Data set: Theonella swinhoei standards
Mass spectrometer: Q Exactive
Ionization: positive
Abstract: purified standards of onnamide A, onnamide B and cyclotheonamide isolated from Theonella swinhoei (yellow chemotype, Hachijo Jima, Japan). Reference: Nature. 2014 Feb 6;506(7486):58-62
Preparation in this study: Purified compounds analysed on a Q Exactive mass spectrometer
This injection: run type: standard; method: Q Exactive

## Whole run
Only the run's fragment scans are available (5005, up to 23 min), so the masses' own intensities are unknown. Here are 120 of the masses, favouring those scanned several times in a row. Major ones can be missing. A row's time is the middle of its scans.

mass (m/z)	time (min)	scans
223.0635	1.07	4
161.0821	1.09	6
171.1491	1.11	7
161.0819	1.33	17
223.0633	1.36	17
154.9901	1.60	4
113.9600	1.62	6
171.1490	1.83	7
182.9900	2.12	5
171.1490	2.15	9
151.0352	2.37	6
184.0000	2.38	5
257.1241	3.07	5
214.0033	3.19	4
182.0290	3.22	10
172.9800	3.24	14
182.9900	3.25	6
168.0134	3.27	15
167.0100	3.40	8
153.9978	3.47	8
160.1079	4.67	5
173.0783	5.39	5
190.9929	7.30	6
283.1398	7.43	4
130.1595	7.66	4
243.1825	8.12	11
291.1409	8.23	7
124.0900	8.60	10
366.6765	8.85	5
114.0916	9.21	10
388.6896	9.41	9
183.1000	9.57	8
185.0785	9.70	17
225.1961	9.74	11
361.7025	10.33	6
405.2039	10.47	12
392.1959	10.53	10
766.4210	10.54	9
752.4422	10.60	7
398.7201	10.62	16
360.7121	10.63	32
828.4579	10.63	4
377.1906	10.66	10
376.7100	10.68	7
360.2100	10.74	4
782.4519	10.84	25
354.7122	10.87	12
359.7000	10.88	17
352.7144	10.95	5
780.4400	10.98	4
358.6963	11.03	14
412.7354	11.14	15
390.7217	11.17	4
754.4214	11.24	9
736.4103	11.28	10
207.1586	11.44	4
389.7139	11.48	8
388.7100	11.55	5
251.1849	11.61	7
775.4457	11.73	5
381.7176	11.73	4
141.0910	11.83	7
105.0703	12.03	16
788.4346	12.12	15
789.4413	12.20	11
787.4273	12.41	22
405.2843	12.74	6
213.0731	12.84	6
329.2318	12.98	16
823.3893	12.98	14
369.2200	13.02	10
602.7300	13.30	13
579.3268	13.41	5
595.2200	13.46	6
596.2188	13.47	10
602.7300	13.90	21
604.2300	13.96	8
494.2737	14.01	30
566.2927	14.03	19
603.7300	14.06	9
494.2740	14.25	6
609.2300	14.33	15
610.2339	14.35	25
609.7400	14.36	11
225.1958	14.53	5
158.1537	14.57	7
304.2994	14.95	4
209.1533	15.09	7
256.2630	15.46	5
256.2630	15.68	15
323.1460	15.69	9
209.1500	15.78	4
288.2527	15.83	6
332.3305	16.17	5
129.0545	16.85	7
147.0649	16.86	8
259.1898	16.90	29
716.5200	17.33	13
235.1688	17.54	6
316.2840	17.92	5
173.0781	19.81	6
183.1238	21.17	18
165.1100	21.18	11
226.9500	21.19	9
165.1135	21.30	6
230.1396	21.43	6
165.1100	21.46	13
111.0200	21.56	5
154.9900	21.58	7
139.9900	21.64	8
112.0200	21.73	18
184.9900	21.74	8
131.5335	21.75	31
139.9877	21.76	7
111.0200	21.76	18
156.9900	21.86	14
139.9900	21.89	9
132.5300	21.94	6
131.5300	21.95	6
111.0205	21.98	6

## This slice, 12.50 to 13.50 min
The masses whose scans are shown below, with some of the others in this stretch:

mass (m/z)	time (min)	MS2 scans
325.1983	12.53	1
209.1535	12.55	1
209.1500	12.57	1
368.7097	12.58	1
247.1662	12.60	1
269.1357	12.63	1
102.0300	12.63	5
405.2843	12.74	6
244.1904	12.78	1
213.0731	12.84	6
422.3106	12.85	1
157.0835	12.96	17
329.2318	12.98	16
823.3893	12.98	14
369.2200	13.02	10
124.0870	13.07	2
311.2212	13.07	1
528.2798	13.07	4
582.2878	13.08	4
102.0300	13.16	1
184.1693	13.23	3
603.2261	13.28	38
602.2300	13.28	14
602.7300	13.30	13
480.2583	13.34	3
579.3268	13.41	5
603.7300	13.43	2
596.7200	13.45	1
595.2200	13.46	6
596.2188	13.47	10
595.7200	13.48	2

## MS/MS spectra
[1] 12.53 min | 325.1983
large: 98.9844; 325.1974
Likely formula C16H30O5 ([M+Na]+, ion C16H30NaO5+). This ion alone may not settle the call.

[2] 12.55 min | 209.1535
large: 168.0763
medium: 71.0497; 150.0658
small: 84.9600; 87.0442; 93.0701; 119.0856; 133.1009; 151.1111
Best ion formula, uncertain: C13H21O2+. This spectrum alone may not be enough to confirm it. Much of the strong signal is not assigned to this ion.

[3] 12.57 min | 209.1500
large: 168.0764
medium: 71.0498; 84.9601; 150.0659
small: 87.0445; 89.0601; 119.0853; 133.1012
By mass alone: 87.0445 C4H7O2+, 71.0498 C4H7O+.

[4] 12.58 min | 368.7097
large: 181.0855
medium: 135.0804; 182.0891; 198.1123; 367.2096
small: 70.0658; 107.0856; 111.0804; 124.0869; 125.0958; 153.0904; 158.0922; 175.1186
By mass alone: 158.0922 C6H12N3O2+, 124.0869 C6H10N3+, 107.0856 C8H11+.

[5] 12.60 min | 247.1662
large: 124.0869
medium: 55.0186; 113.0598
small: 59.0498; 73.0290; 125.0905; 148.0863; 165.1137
Best ion formula, uncertain: C12H19N6+. This spectrum alone may not be enough to confirm it.
Annotated peaks:
- m/z 124.0869 C6H10N3+
- m/z 165.1137 C8H13N4+

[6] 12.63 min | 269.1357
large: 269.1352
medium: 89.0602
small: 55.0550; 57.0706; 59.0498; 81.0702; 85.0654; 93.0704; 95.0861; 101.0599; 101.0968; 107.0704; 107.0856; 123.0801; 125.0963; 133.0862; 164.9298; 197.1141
Best ion formula, uncertain: C12H22NaO5+. This spectrum alone may not be enough to confirm it.
Annotated peaks:
- m/z 55.0550 C4H7+
- m/z 57.0706 C4H9+
- m/z 59.0498 C3H7O+
- m/z 81.0702 C6H9+
- m/z 85.0654 C5H9O+
- m/z 89.0602 C4H9O2+
- m/z 93.0704 C7H9+
- m/z 95.0861 C7H11+
- m/z 101.0599 C5H9O2+
- m/z 101.0968 C6H13O+
- m/z 107.0704 C4H11O3+
- m/z 107.0856 C8H11+
- m/z 123.0801 C8H11O+
- m/z 125.0963 C8H13O+
- m/z 133.0862 C6H13O3+
- m/z 269.1352 C12H22NaO5+ precursor

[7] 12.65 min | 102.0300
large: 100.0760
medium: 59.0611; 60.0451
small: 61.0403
Unknown.

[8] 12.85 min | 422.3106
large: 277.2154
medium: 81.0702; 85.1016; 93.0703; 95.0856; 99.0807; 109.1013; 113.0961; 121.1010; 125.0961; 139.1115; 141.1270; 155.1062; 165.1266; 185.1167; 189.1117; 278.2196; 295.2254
Likely formula C21H40O7 ([M+NH4]+, ion C21H44NO7+). Class: Fatty Acyls.
Annotated peaks:
- m/z 81.0702 C6H9+
- m/z 85.1016 C6H13+
- m/z 93.0703 C7H9+
- m/z 95.0856 C7H11+
- m/z 99.0807 C6H11O+
- m/z 109.1013 C8H13+
- m/z 113.0961 C7H13O+
- m/z 121.1010 C9H13+
- m/z 125.0961 C8H13O+
- m/z 139.1115 C9H15O+
- m/z 141.1270 C9H17O+
- m/z 155.1062 C9H15O2+
- m/z 189.1117 C9H17O4+

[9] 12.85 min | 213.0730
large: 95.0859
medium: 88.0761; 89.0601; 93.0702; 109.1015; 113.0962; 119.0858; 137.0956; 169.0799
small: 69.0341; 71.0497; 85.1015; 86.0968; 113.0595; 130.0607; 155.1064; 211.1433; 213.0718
Best ion formula, uncertain: C8H14NaO5+.
Annotated peaks:
- m/z 69.0341 C4H5O+
- m/z 71.0497 C4H7O+
- m/z 85.1015 C6H13+
- m/z 89.0601 C4H9O2+
- m/z 93.0702 C7H9+
- m/z 95.0859 C7H11+
- m/z 113.0595 C6H9O2+
- m/z 213.0718 C8H14NaO5+ precursor

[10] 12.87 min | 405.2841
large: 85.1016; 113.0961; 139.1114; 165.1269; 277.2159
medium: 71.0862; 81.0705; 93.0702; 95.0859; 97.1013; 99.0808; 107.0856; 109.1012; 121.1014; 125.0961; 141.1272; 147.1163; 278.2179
Likely formula C21H40O7 ([M+H]+, ion C21H41O7+). Class: Fatty Acyls.
Annotated peaks:
- m/z 71.0862 C5H11+
- m/z 81.0705 C6H9+
- m/z 85.1016 C6H13+
- m/z 93.0702 C7H9+
- m/z 95.0859 C7H11+
- m/z 97.1013 C7H13+
- m/z 99.0808 C6H11O+
- m/z 107.0856 C8H11+
- m/z 109.1012 C8H13+
- m/z 113.0961 C7H13O+
- m/z 121.1014 C9H13+
- m/z 125.0961 C8H13O+
- m/z 139.1114 C9H15O+
- m/z 141.1272 C9H17O+
- m/z 147.1163 C11H15+
- m/z 165.1269 C11H17O+
- m/z 277.2159 C18H29O2+

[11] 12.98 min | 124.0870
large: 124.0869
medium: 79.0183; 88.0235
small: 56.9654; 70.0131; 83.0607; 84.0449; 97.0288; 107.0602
Best ion formula, uncertain: C6H10N3+. This spectrum alone may not be enough to confirm it.

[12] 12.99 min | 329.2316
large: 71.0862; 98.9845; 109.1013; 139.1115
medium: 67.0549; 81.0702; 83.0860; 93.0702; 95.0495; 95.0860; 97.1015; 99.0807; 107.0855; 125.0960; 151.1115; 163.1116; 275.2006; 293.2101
Ion formula C18H33O5+; adduct and structure open.
Annotated peaks:
- m/z 67.0549 C5H7+
- m/z 71.0862 C5H11+
- m/z 81.0702 C6H9+
- m/z 83.0860 C6H11+
- m/z 93.0702 C7H9+
- m/z 95.0495 C6H7O+
- m/z 95.0860 C7H11+
- m/z 97.1015 C7H13+
- m/z 99.0807 C6H11O+
- m/z 107.0855 C8H11+
- m/z 109.1013 C8H13+
- m/z 125.0960 C8H13O+
- m/z 139.1115 C9H15O+
- m/z 151.1115 C10H15O+
- m/z 163.1116 C11H15O+
- m/z 275.2006 C18H27O2+

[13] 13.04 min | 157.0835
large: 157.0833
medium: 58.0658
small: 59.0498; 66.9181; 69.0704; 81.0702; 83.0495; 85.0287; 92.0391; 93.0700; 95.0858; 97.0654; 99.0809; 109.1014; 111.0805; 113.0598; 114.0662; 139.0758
By mass alone: 114.0662 C4H8N3O+, 113.0598 C6H9O2+, 85.0287 C4H5O2+, 83.0495 C5H7O+, 59.0498 C3H7O+.

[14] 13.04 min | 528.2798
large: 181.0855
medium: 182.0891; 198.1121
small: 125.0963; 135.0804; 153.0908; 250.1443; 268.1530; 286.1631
Ion formula C26H42NO10+; adduct and structure open. Class: Pyranodioxins.
Annotated peaks:
- m/z 125.0963 C8H13O+
- m/z 135.0804 C9H11O+
- m/z 153.0908 C9H13O2+
- m/z 181.0855 C10H13O3+
- m/z 198.1121 C10H16NO3+
- m/z 250.1443 C14H20NO3+

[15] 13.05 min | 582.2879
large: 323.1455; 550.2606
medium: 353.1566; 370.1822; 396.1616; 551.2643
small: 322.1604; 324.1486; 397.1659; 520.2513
Likely formula C27H45NO11 ([M+Na]+, ion C27H45NNaO11+).

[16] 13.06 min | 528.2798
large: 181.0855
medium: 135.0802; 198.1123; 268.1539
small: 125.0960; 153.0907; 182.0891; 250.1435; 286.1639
Ion formula C26H42NO10+; adduct and structure open. Class: Pyranodioxins.
Annotated peaks:
- m/z 125.0960 C8H13O+
- m/z 135.0802 C9H11O+
- m/z 153.0907 C9H13O2+
- m/z 181.0855 C10H13O3+
- m/z 198.1123 C10H16NO3+
- m/z 250.1435 C14H20NO3+
- m/z 268.1539 C14H22NO4+

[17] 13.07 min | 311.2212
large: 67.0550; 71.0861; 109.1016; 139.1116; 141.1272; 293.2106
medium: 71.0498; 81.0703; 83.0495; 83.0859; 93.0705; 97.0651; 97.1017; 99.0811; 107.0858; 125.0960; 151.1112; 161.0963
Ion formula C18H31O4+; adduct and structure open.
Annotated peaks:
- m/z 67.0550 C5H7+
- m/z 71.0498 C4H7O+
- m/z 71.0861 C5H11+
- m/z 81.0703 C6H9+
- m/z 83.0495 C5H7O+
- m/z 83.0859 C6H11+
- m/z 93.0705 C7H9+
- m/z 97.0651 C6H9O+
- m/z 97.1017 C7H13+
- m/z 99.0811 C6H11O+
- m/z 107.0858 C8H11+
- m/z 109.1016 C8H13+
- m/z 125.0960 C8H13O+
- m/z 139.1116 C9H15O+
- m/z 141.1272 C9H17O+
- m/z 151.1112 C10H15O+
- m/z 161.0963 C11H13O+
- m/z 293.2106 C18H29O3+

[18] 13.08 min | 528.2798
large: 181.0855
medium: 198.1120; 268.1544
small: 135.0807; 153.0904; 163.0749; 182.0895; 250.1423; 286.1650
Ion formula C26H42NO10+; adduct and structure open. Class: Pyranodioxins.
Annotated peaks:
- m/z 135.0807 C9H11O+
- m/z 153.0904 C9H13O2+
- m/z 163.0749 C10H11O2+
- m/z 181.0855 C10H13O3+
- m/z 198.1120 C10H16NO3+
- m/z 268.1544 C14H22NO4+
- m/z 286.1650 C14H24NO5+

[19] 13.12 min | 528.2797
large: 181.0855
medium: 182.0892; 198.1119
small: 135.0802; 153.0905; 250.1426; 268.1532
Ion formula C26H42NO10+; adduct and structure open. Class: Pyranodioxins.
Annotated peaks:
- m/z 135.0802 C9H11O+
- m/z 153.0905 C9H13O2+
- m/z 181.0855 C10H13O3+

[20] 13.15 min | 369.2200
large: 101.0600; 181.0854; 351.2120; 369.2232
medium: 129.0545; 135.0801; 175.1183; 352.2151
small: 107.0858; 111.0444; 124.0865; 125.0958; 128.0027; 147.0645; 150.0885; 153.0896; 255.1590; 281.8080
Mass differences fit H2O to 351.2120. By mass alone: 124.0865 C6H10N3+, 111.0444 C6H7O2+, 107.0858 C8H11+, 101.0600 C5H9O2+.

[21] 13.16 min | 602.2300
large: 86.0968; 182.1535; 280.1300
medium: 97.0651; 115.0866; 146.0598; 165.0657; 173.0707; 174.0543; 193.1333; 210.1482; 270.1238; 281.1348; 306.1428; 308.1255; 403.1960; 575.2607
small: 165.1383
Ion C34H29FN7O3+; neutral C34H28FN7O3, RDBE 24; structure open.
Annotated peaks:
- m/z 86.0968 C5H12N+
- m/z 97.0651 C6H9O+
- m/z 115.0866 C5H11N2O+
- m/z 165.0657 C8H9N2O2+
- m/z 165.1383 C10H17N2+
- m/z 173.0707 C10H9N2O+
- m/z 193.1333 C11H17N2O+
- m/z 270.1238 C15H16N3O2+
- m/z 280.1300 C14H14N7+
- m/z 306.1428 C21H19FO+•
- m/z 308.1255 C15H14N7O+

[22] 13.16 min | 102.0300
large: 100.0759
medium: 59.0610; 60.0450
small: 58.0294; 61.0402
Unknown.

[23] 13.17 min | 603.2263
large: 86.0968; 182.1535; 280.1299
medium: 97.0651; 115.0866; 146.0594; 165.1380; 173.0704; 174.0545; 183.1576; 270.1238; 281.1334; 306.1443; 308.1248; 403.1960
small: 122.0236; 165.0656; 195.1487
By mass alone: 115.0866 C5H11N2O+, 97.0651 C6H9O+, 86.0968 C5H12N+.

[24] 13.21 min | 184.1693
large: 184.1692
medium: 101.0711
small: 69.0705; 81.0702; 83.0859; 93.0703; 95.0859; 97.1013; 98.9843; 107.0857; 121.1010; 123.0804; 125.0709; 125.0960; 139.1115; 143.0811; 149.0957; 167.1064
Best ion formula, uncertain: C11H22NO+.

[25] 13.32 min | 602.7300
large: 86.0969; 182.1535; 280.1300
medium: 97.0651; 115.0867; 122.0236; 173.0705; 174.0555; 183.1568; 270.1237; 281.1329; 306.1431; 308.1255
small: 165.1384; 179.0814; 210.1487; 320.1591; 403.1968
By mass alone: 165.1384 C10H17N2+, 115.0867 C5H11N2O+, 97.0651 C6H9O+, 86.0969 C5H12N+.

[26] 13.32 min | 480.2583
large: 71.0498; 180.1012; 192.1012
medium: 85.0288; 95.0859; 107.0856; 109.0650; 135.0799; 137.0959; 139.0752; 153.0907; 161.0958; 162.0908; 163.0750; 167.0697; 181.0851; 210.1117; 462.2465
Ion formula C25H38NO8+; adduct and structure open.
Annotated peaks:
- m/z 71.0498 C4H7O+
- m/z 85.0288 C4H5O2+
- m/z 95.0859 C7H11+
- m/z 107.0856 C8H11+
- m/z 109.0650 C7H9O+
- m/z 135.0799 C9H11O+
- m/z 137.0959 C9H13O+
- m/z 139.0752 C8H11O2+
- m/z 153.0907 C9H13O2+
- m/z 161.0958 C11H13O+
- m/z 162.0908 C10H12NO+
- m/z 163.0750 C10H11O2+

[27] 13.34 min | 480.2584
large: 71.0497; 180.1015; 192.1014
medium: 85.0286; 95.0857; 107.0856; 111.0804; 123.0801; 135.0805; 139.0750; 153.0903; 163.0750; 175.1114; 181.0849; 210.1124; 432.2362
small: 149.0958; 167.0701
Ion formula C25H38NO8+; adduct and structure open.
Annotated peaks:
- m/z 71.0497 C4H7O+
- m/z 85.0286 C4H5O2+
- m/z 95.0857 C7H11+
- m/z 107.0856 C8H11+
- m/z 111.0804 C7H11O+
- m/z 123.0801 C8H11O+
- m/z 135.0805 C9H11O+
- m/z 139.0750 C8H11O2+
- m/z 149.0958 C10H13O+
- m/z 163.0750 C10H11O2+
- m/z 167.0701 C9H11O3+
- m/z 175.1114 C12H15O+
- m/z 180.1015 C10H14NO2+
- m/z 210.1124 C11H16NO3+

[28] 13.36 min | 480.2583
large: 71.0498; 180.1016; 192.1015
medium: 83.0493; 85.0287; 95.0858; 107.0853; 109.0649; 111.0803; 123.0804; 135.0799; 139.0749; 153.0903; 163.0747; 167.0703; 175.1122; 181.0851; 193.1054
Ion formula C25H38NO8+; adduct and structure open.
Annotated peaks:
- m/z 71.0498 C4H7O+
- m/z 83.0493 C5H7O+
- m/z 85.0287 C4H5O2+
- m/z 95.0858 C7H11+
- m/z 107.0853 C8H11+
- m/z 109.0649 C7H9O+
- m/z 111.0803 C7H11O+
- m/z 123.0804 C8H11O+
- m/z 135.0799 C9H11O+
- m/z 139.0749 C8H11O2+
- m/z 167.0703 C9H11O3+
- m/z 175.1122 C12H15O+
- m/z 180.1016 C10H14NO2+
- m/z 192.1015 C11H14NO2+

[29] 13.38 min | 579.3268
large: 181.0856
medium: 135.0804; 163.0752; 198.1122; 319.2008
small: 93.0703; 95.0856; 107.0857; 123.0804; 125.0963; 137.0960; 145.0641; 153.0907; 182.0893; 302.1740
Candidate ion formulas, none certain: C30H47N2O9+ 0.12. By mass alone: 125.0963 C8H13O+, 107.0857 C8H11+, 95.0856 C7H11+.

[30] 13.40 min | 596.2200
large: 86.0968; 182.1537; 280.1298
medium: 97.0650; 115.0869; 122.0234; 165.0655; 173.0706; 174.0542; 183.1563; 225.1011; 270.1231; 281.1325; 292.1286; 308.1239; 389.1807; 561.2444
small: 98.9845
Candidate ion formulas, none certain: C28H35N3NaO10+ 0.16. By mass alone: 115.0869 C5H11N2O+, 97.0650 C6H9O+, 86.0968 C5H12N+.

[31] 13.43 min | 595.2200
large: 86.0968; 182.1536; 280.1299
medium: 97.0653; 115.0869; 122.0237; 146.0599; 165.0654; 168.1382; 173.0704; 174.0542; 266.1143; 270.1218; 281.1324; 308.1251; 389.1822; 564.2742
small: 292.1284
By mass alone: 115.0869 C5H11N2O+, 97.0653 C6H9O+, 86.0968 C5H12N+.

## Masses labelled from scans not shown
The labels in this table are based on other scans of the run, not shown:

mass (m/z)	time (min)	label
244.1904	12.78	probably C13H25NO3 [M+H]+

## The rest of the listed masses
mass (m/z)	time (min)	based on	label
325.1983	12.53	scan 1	probably C16H30O5 [M+Na]+
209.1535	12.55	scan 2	tentatively C13H21O2+ (the spectrum may be mixed)
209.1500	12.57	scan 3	unassigned
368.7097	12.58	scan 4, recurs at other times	unassigned (perhaps background, or a peak's tail)
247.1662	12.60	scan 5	tentatively C12H19N6+
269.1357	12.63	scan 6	tentatively C12H22NaO5+
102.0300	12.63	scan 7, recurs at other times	unassigned (perhaps background, or a peak's tail)
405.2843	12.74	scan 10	probably C21H40O7 [M+H]+
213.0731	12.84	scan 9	tentatively C8H14NaO5+
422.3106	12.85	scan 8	probably C21H40O7 [M+NH4]+
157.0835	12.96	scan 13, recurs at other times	unassigned (perhaps background, or a peak's tail)
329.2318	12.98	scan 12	C18H33O5+
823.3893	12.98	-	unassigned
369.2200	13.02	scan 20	unassigned
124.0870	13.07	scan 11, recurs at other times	tentatively C6H10N3+ (perhaps background, or a peak's tail)
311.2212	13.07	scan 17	C18H31O4+
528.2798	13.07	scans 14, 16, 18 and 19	C26H42NO10+
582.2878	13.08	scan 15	probably C27H45NO11 [M+Na]+
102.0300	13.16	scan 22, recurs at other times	unassigned (perhaps background, or a peak's tail)
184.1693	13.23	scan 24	tentatively C11H22NO+
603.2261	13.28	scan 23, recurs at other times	unassigned (perhaps background, or a peak's tail)
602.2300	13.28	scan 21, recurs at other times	C34H29FN7O3+ (perhaps background, or a peak's tail)
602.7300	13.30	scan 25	unassigned
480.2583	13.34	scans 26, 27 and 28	C25H38NO8+
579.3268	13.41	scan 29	unassigned
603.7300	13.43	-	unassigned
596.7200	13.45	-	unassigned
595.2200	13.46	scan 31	unassigned
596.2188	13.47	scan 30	unassigned
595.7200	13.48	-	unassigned